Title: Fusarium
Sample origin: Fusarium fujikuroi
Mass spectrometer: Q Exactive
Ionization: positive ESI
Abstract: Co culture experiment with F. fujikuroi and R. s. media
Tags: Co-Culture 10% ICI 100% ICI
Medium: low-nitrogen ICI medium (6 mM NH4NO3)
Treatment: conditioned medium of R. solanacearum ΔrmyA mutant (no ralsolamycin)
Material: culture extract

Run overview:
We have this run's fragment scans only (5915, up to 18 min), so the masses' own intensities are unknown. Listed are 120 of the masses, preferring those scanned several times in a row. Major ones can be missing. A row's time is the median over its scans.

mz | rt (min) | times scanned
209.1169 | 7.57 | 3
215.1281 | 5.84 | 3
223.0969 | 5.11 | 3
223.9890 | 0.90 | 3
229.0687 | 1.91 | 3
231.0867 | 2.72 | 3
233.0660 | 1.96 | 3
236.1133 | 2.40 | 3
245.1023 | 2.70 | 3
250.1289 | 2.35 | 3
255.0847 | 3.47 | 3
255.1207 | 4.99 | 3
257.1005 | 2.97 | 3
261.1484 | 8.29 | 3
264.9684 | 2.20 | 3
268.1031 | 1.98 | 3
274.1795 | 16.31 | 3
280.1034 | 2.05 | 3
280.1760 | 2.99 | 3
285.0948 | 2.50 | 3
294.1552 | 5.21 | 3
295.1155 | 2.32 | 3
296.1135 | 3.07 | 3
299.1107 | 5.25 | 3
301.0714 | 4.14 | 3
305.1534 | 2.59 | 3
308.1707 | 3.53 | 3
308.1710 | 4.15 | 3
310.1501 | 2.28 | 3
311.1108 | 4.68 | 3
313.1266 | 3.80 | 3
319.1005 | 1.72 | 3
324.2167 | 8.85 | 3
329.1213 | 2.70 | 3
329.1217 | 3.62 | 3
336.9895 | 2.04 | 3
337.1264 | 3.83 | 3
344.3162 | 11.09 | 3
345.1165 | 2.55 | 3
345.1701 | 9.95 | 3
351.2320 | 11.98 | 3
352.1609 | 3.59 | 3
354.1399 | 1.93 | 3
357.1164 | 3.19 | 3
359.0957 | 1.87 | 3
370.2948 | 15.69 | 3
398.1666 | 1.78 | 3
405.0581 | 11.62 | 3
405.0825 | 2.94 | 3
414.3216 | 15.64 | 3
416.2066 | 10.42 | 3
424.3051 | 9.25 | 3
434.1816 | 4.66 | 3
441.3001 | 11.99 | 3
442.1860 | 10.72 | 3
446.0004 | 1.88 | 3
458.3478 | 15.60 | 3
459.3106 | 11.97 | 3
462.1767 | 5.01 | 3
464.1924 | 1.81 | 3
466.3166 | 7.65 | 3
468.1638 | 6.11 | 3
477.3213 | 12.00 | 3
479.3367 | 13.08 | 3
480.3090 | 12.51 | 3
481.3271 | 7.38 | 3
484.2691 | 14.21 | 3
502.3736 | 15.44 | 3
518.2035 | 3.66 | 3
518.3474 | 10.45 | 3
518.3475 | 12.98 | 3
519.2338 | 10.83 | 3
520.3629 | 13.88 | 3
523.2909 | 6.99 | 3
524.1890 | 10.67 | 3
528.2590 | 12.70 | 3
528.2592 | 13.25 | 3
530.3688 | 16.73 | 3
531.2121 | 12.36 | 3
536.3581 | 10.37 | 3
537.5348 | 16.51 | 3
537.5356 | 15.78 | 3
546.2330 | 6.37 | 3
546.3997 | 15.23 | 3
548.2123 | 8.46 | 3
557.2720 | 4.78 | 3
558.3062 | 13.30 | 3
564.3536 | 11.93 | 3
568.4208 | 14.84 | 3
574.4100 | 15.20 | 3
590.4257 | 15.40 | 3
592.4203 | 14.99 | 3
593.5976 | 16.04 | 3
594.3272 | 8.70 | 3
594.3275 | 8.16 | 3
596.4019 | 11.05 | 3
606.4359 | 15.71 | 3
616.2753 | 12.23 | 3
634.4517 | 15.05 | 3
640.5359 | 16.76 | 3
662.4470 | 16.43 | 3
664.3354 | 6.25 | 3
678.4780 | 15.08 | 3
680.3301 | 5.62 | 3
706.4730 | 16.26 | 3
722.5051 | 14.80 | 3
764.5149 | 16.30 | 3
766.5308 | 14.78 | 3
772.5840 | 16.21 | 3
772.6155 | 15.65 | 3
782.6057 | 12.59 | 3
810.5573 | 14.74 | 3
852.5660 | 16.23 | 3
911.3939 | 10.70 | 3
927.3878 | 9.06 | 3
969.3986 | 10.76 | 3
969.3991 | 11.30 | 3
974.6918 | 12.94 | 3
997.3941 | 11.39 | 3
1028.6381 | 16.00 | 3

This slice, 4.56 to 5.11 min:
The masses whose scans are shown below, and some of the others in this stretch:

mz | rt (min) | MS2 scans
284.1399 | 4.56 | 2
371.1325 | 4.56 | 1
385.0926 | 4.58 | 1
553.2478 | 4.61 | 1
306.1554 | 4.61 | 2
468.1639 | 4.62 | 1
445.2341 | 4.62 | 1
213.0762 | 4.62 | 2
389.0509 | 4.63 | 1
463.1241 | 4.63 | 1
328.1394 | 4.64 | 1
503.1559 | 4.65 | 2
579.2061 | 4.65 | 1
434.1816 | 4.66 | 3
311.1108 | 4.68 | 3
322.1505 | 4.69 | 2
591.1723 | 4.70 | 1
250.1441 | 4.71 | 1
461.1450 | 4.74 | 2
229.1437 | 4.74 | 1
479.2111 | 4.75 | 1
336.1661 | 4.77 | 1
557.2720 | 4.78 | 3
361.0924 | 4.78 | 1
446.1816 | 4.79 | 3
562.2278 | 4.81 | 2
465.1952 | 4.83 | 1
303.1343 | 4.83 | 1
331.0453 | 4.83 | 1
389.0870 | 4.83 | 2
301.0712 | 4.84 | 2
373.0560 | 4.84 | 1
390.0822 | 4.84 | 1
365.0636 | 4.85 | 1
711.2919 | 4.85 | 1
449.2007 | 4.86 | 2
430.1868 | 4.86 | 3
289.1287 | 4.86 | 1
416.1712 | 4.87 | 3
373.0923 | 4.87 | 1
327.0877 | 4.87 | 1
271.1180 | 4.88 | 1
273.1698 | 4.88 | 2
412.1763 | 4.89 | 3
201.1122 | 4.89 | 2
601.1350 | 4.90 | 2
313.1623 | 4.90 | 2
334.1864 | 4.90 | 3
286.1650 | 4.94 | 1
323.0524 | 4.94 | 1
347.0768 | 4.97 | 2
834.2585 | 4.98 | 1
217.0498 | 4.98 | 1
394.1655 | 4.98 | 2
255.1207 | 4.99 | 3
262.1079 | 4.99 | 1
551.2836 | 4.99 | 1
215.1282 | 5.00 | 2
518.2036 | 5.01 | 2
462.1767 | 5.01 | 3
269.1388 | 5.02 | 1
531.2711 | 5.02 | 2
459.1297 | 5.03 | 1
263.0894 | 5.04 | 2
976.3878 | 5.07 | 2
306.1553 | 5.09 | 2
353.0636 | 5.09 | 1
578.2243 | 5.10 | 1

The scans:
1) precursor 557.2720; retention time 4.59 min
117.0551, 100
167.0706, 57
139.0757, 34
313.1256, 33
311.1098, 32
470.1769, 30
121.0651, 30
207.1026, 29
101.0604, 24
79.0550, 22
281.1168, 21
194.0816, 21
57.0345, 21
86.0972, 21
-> Low-mass fragments fit 121.0651 C8H9O+, 117.0551 C5H9O3+, 101.0604 C5H9O2+, 86.0972 C5H12N+, 79.0550 C6H7+. Often a marker: 86.0972 (leucine or isoleucine immonium); isomers are possible.

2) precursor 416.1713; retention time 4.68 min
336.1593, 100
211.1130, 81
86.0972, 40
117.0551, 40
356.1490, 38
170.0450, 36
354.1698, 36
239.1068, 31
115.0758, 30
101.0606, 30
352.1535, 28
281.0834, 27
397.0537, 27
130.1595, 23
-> Reads as calcium adduct ion (CaC16H30N3O7+).

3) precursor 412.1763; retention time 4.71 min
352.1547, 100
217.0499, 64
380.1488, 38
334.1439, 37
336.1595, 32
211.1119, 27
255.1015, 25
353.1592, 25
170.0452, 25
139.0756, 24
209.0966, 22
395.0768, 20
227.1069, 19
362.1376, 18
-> Reads as calcium adduct ion (CaC16H35NO6Cl+).

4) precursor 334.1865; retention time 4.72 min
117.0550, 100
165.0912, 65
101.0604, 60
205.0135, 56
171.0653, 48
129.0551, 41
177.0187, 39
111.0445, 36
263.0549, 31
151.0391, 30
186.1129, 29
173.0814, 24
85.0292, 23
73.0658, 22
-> Tentative composition C15H28NO7+. A better scan would help confirm this.
Annotated peaks: 73.0658 C4H9O+; 85.0292 C4H5O2+; 101.0604 C5H9O2+; 111.0445 C6H7O2+; 117.0550 C5H9O3+; 129.0551 C6H9O3+; 151.0391 C8H7O3+; 165.0912 C10H13O2+; 171.0653 C8H11O4+; 173.0814 C8H13O4+; 177.0187 C9H5O4+; 186.1129 C9H16NO3+

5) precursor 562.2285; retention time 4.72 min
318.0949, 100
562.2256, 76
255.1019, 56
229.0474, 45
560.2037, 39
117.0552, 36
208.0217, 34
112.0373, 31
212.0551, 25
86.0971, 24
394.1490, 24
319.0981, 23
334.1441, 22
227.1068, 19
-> Low-mass fragments fit 117.0552 C5H9O3+, 86.0971 C5H12N+. Often a marker: 86.0971 (leucine or isoleucine immonium); isomers are possible.

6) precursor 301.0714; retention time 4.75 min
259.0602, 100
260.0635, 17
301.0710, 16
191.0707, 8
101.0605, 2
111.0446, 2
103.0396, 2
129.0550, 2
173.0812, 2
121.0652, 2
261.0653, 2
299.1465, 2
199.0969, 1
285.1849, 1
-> Tentative composition C16H13O6+.
Annotated peaks: 259.0602 C14H11O5+ loss of C2H2O; 301.0710 C16H13O6+ (precursor)

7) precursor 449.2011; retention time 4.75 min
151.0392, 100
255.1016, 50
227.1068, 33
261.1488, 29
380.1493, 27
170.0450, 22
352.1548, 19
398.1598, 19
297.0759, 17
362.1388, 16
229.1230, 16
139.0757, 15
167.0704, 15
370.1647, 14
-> Unassigned.

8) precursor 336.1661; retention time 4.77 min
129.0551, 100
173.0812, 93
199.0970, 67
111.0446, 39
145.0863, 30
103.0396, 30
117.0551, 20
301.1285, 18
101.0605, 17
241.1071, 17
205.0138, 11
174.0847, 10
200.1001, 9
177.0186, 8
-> Low-mass fragments fit 145.0863 C7H13O3+, 129.0551 C6H9O3+, 117.0551 C5H9O3+, 111.0446 C6H7O2+, 103.0396 C4H7O3+, 101.0605 C5H9O2+. Ranked ion formulas (unconfirmed): C14H26NO8+, score 0.36.

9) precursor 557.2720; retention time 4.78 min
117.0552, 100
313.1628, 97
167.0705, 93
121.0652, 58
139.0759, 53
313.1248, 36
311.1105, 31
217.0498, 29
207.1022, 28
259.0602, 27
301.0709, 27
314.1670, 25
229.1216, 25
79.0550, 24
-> Low-mass fragments fit 121.0652 C8H9O+, 117.0552 C5H9O3+, 79.0550 C6H7+.

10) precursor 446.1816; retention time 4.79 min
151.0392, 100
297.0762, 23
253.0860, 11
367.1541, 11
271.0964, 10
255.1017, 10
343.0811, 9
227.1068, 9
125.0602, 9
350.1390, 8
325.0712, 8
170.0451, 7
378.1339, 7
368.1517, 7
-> Low-mass fragments fit 125.0602 C7H9O2+. Ranked ion formulas (unconfirmed): C23H28NO8+, score 0.43.

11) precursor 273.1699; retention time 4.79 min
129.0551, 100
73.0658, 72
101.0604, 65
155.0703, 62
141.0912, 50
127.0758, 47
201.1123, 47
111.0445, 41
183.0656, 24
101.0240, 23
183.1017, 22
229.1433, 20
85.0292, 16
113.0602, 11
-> Low-mass fragments fit 129.0551 C6H9O3+, 127.0758 C7H11O2+, 113.0602 C6H9O2+, 111.0445 C6H7O2+, 101.0604 C5H9O2+, 101.0240 C4H5O3+, 85.0292 C4H5O2+.

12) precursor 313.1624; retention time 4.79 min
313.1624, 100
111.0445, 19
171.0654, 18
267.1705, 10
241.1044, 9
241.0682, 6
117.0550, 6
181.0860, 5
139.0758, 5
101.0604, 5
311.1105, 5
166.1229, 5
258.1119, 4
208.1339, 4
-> Likely formula C14H26O6 ([M+Na]+, ion C14H26NaO6+).
Annotated peaks: 101.0604 C5H9O2+; 111.0445 C6H7O2+; 117.0550 C5H9O3+; 139.0758 C8H11O2+; 171.0654 C8H11O4+; 241.0682 C9H14NaO6+ loss of C5H12; 313.1624 C14H26NaO6+ (precursor)

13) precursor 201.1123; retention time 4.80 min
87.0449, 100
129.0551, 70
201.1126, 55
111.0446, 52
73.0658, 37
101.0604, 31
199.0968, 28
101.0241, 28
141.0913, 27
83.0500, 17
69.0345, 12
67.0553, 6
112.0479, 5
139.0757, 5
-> Composition C10H17O4+; not identified further.
Annotated peaks: 67.0553 C5H7+; 69.0345 C4H5O+; 73.0658 C4H9O+; 83.0500 C5H7O+; 87.0449 C4H7O2+; 101.0241 C4H5O3+; 101.0604 C5H9O2+; 111.0446 C6H7O2+ loss of C4H10O2; 129.0551 C6H9O3+ loss of C4H8O; 139.0757 C8H11O2+ loss of C2H6O2; 141.0913 C8H13O2+ loss of C2H4O2; 201.1126 C10H17O4+ (precursor)
Structure candidates for C10H16O4 [M+H]+, most likely first: 1,6-dioxacyclododecane-7,12-dione, O=C1CCCCC(=O)OCCCCO1 0.10; something else 0.90

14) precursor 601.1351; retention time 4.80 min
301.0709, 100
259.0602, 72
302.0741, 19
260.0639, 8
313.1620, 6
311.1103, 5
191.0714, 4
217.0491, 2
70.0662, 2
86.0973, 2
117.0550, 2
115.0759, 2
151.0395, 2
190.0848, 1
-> Composition C32H25O12+; not identified further.
Annotated peaks: 259.0602 C14H11O5+; 301.0709 C16H13O6+

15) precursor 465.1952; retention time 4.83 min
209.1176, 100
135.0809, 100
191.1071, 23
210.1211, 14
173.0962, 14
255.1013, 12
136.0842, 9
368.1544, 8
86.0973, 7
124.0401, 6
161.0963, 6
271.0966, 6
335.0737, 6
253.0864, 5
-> Low-mass fragments fit 135.0809 C9H11O+, 124.0401 C6H6NO2+, 86.0973 C5H12N+. Ranked ion formulas (unconfirmed): C25H29N4O3S+, score 0.28.

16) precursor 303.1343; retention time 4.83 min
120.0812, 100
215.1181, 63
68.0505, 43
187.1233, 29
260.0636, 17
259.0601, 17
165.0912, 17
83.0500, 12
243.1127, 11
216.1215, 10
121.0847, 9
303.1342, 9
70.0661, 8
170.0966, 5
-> Likely formula C16H18N2O4 ([M+H]+, ion C16H19N2O4+). Likely class: Carboxylic acids and derivatives.
Annotated peaks: 68.0505 C4H6N+; 70.0661 C4H8N+; 83.0500 C5H7O+; 120.0812 C8H10N+; 165.0912 C10H13O2+; 170.0966 C12H12N+; 187.1233 C12H15N2+; 215.1181 C13H15N2O+ loss of C3H4O3; 243.1127 C14H15N2O2+ loss of C2H4O2; 303.1342 C16H19N2O4+ (precursor)

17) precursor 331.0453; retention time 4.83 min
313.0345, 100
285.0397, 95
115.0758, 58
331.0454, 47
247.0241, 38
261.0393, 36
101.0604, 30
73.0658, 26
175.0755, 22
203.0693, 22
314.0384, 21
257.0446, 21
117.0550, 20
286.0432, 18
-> Formula only (level 4): ion C16H11O8+; adduct uncertain.
Annotated peaks: 247.0241 C12H7O6+ loss of C4H4O2; 257.0446 C14H9O5+ loss of C2H2O3; 261.0393 C13H9O6+ loss of C3H2O2; 285.0397 C15H9O6+ loss of CH2O2; 313.0345 C16H9O7+ loss of H2O; 331.0454 C16H11O8+ (precursor)

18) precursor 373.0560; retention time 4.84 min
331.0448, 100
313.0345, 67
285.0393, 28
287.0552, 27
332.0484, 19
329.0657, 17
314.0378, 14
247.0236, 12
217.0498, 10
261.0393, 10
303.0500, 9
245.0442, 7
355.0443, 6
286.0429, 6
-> Tentative composition C18H13O9+.
Annotated peaks: 217.0498 C12H9O4+; 247.0236 C12H7O6+; 261.0393 C13H9O6+; 285.0393 C15H9O6+ loss of C3H4O3; 287.0552 C15H11O6+ loss of C3H2O3; 303.0500 C15H11O7+ loss of C3H2O2; 313.0345 C16H9O7+ loss of C2H4O2; 329.0657 C17H13O7+ loss of CO2; 331.0448 C16H11O8+ loss of C2H2O

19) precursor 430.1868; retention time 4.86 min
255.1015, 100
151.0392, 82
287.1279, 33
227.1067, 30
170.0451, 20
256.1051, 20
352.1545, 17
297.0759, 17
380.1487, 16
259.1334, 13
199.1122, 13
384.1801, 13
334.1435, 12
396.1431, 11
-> Reads as calcium adduct ion (CaC17H32N3O7+).

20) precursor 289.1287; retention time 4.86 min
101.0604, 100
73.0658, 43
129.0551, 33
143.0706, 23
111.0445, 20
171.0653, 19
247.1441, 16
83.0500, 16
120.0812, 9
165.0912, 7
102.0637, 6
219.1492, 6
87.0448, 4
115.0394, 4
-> Losses from the precursor: C6H10O4 to 143.0706. Low-mass fragments fit 143.0706 C7H11O3+, 129.0551 C6H9O3+, 120.0812 C8H10N+, 111.0445 C6H7O2+, 101.0604 C5H9O2+, 83.0500 C5H7O+.

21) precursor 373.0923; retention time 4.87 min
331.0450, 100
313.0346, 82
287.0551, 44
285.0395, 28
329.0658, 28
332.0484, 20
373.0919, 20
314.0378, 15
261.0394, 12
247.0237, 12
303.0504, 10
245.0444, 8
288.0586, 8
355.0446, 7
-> Tentative composition C19H17O8+.
Annotated peaks: 245.0444 C13H9O5+; 247.0237 C12H7O6+; 261.0394 C13H9O6+; 285.0395 C15H9O6+ loss of C4H8O2; 287.0551 C15H11O6+ loss of C4H6O2; 303.0504 C15H11O7+ loss of C4H6O; 313.0346 C16H9O7+ loss of C3H8O; 329.0658 C17H13O7+ loss of C2H4O; 331.0450 C16H11O8+ loss of C3H6; 373.0919 C19H17O8+ (precursor)

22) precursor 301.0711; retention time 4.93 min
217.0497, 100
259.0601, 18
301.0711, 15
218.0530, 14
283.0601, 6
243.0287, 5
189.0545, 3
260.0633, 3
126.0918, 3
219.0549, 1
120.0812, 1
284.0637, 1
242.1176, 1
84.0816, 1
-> Tentative composition C16H13O6+.
Annotated peaks: 217.0497 C12H9O4+ loss of C4H4O2; 243.0287 C13H7O5+ loss of C3H6O; 259.0601 C14H11O5+ loss of C2H2O; 283.0601 C16H11O5+ loss of H2O; 301.0711 C16H13O6+ (precursor)

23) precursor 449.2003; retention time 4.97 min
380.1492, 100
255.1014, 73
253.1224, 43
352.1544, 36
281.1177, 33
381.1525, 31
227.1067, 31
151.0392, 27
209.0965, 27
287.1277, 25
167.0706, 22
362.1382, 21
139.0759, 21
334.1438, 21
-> Not annotated.

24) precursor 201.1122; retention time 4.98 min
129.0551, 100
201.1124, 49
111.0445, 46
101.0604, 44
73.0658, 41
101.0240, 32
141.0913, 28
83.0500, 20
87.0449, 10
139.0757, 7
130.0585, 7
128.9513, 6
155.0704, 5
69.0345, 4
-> Composition C10H17O4+; not identified further.
Annotated peaks: 69.0345 C4H5O+; 73.0658 C4H9O+; 83.0500 C5H7O+; 87.0449 C4H7O2+; 101.0240 C4H5O3+; 101.0604 C5H9O2+; 111.0445 C6H7O2+ loss of C4H10O2; 129.0551 C6H9O3+ loss of C4H8O; 139.0757 C8H11O2+ loss of C2H6O2; 141.0913 C8H13O2+ loss of C2H4O2; 155.0704 C8H11O3+ loss of C2H6O; 201.1124 C10H17O4+ (precursor)
Structure candidates for C10H16O4 [M+H]+, most likely first: 1,6-dioxacyclododecane-7,12-dione, O=C1CCCCC(=O)OCCCCO1 0.10; something else 0.90

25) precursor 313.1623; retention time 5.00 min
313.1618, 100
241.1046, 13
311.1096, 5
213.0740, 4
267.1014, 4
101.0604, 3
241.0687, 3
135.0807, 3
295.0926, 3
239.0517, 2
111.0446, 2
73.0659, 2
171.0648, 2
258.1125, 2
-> Low-mass fragments fit 135.0807 C9H11O+, 111.0446 C6H7O2+, 101.0604 C5H9O2+.

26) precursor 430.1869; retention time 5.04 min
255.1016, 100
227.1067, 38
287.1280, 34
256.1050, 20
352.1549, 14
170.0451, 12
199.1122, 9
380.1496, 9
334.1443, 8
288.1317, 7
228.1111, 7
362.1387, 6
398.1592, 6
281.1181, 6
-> Likely formula C23H27NO7 ([M+H]+, ion C23H28NO7+).
Annotated peaks: 170.0451 C7H8NO4+; 199.1122 C14H15O+; 227.1067 C15H15O2+; 255.1016 C16H15O3+; 281.1181 C18H17O3+; 287.1280 C17H19O4+; 334.1443 C21H20NO3+; 352.1549 C21H22NO4+ loss of C2H6O3; 362.1387 C22H20NO4+; 380.1496 C22H22NO5+

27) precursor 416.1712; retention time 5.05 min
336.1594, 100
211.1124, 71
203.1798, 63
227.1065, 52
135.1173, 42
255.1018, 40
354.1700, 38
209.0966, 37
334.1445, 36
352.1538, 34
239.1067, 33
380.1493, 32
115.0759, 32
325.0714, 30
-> Reads as calcium adduct ion (CaC16H30N3O7+).

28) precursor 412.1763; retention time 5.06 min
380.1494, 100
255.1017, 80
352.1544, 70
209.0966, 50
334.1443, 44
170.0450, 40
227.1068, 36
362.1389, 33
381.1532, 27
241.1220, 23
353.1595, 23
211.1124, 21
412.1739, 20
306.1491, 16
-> Likely metal adduct ion.

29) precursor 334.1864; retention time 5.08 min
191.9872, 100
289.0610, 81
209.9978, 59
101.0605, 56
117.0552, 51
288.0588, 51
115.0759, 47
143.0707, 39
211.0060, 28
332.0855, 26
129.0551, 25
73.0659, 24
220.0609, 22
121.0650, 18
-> Low-mass fragments fit 143.0707 C7H11O3+, 129.0551 C6H9O3+, 121.0650 C8H9O+, 117.0552 C5H9O3+, 115.0759 C6H11O2+, 101.0605 C5H9O2+.

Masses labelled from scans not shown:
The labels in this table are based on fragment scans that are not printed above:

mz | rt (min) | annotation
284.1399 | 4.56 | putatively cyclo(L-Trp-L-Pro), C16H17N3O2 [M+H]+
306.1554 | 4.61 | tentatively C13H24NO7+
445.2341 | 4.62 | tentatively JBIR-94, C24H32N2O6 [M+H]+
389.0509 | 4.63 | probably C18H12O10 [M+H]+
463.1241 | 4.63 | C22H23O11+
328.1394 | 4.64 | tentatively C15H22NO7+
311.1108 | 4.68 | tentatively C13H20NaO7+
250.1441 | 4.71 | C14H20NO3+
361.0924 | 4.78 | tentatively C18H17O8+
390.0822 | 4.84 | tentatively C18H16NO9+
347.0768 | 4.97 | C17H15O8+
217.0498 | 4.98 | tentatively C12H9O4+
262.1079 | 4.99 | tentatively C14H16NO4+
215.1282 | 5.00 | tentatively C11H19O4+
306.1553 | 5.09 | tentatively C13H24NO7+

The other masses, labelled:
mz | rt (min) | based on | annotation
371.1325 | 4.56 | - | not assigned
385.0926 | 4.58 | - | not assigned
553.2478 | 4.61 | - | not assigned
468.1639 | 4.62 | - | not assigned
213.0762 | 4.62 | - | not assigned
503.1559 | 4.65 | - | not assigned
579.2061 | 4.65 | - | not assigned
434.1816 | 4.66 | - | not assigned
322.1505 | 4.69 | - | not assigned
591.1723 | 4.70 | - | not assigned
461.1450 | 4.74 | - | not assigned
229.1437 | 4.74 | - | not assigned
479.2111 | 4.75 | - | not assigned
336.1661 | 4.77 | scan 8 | not assigned
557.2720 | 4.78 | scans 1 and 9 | not assigned
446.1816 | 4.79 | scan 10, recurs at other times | not assigned (perhaps background, or a peak's tail)
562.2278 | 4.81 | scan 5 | not assigned
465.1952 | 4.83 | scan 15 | not assigned
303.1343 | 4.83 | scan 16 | probably C16H18N2O4 [M+H]+
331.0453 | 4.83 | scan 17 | C16H11O8+
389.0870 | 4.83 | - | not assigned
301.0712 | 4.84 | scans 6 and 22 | tentatively C16H13O6+
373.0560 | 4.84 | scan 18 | tentatively C18H13O9+
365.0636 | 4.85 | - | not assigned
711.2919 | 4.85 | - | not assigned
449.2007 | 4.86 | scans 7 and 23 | not assigned
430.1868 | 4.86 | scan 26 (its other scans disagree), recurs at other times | probably C23H27NO7 [M+H]+ (perhaps background, or a peak's tail)
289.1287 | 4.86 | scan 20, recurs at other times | not assigned (perhaps background, or a peak's tail)
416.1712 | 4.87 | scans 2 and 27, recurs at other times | probably a calcium adduct ion (perhaps background, or a peak's tail)
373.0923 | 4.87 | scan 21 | tentatively C19H17O8+
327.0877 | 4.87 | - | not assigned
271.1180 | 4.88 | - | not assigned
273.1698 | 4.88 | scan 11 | not assigned
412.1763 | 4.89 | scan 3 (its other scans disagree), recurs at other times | probably a calcium adduct ion (perhaps background, or a peak's tail)
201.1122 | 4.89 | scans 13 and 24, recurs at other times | C10H17O4+ (perhaps background, or a peak's tail)
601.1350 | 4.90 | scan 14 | C32H25O12+
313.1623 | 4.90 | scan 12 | probably C14H26O6 [M+Na]+
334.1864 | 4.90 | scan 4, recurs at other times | tentatively C15H28NO7+ (perhaps background, or a peak's tail)
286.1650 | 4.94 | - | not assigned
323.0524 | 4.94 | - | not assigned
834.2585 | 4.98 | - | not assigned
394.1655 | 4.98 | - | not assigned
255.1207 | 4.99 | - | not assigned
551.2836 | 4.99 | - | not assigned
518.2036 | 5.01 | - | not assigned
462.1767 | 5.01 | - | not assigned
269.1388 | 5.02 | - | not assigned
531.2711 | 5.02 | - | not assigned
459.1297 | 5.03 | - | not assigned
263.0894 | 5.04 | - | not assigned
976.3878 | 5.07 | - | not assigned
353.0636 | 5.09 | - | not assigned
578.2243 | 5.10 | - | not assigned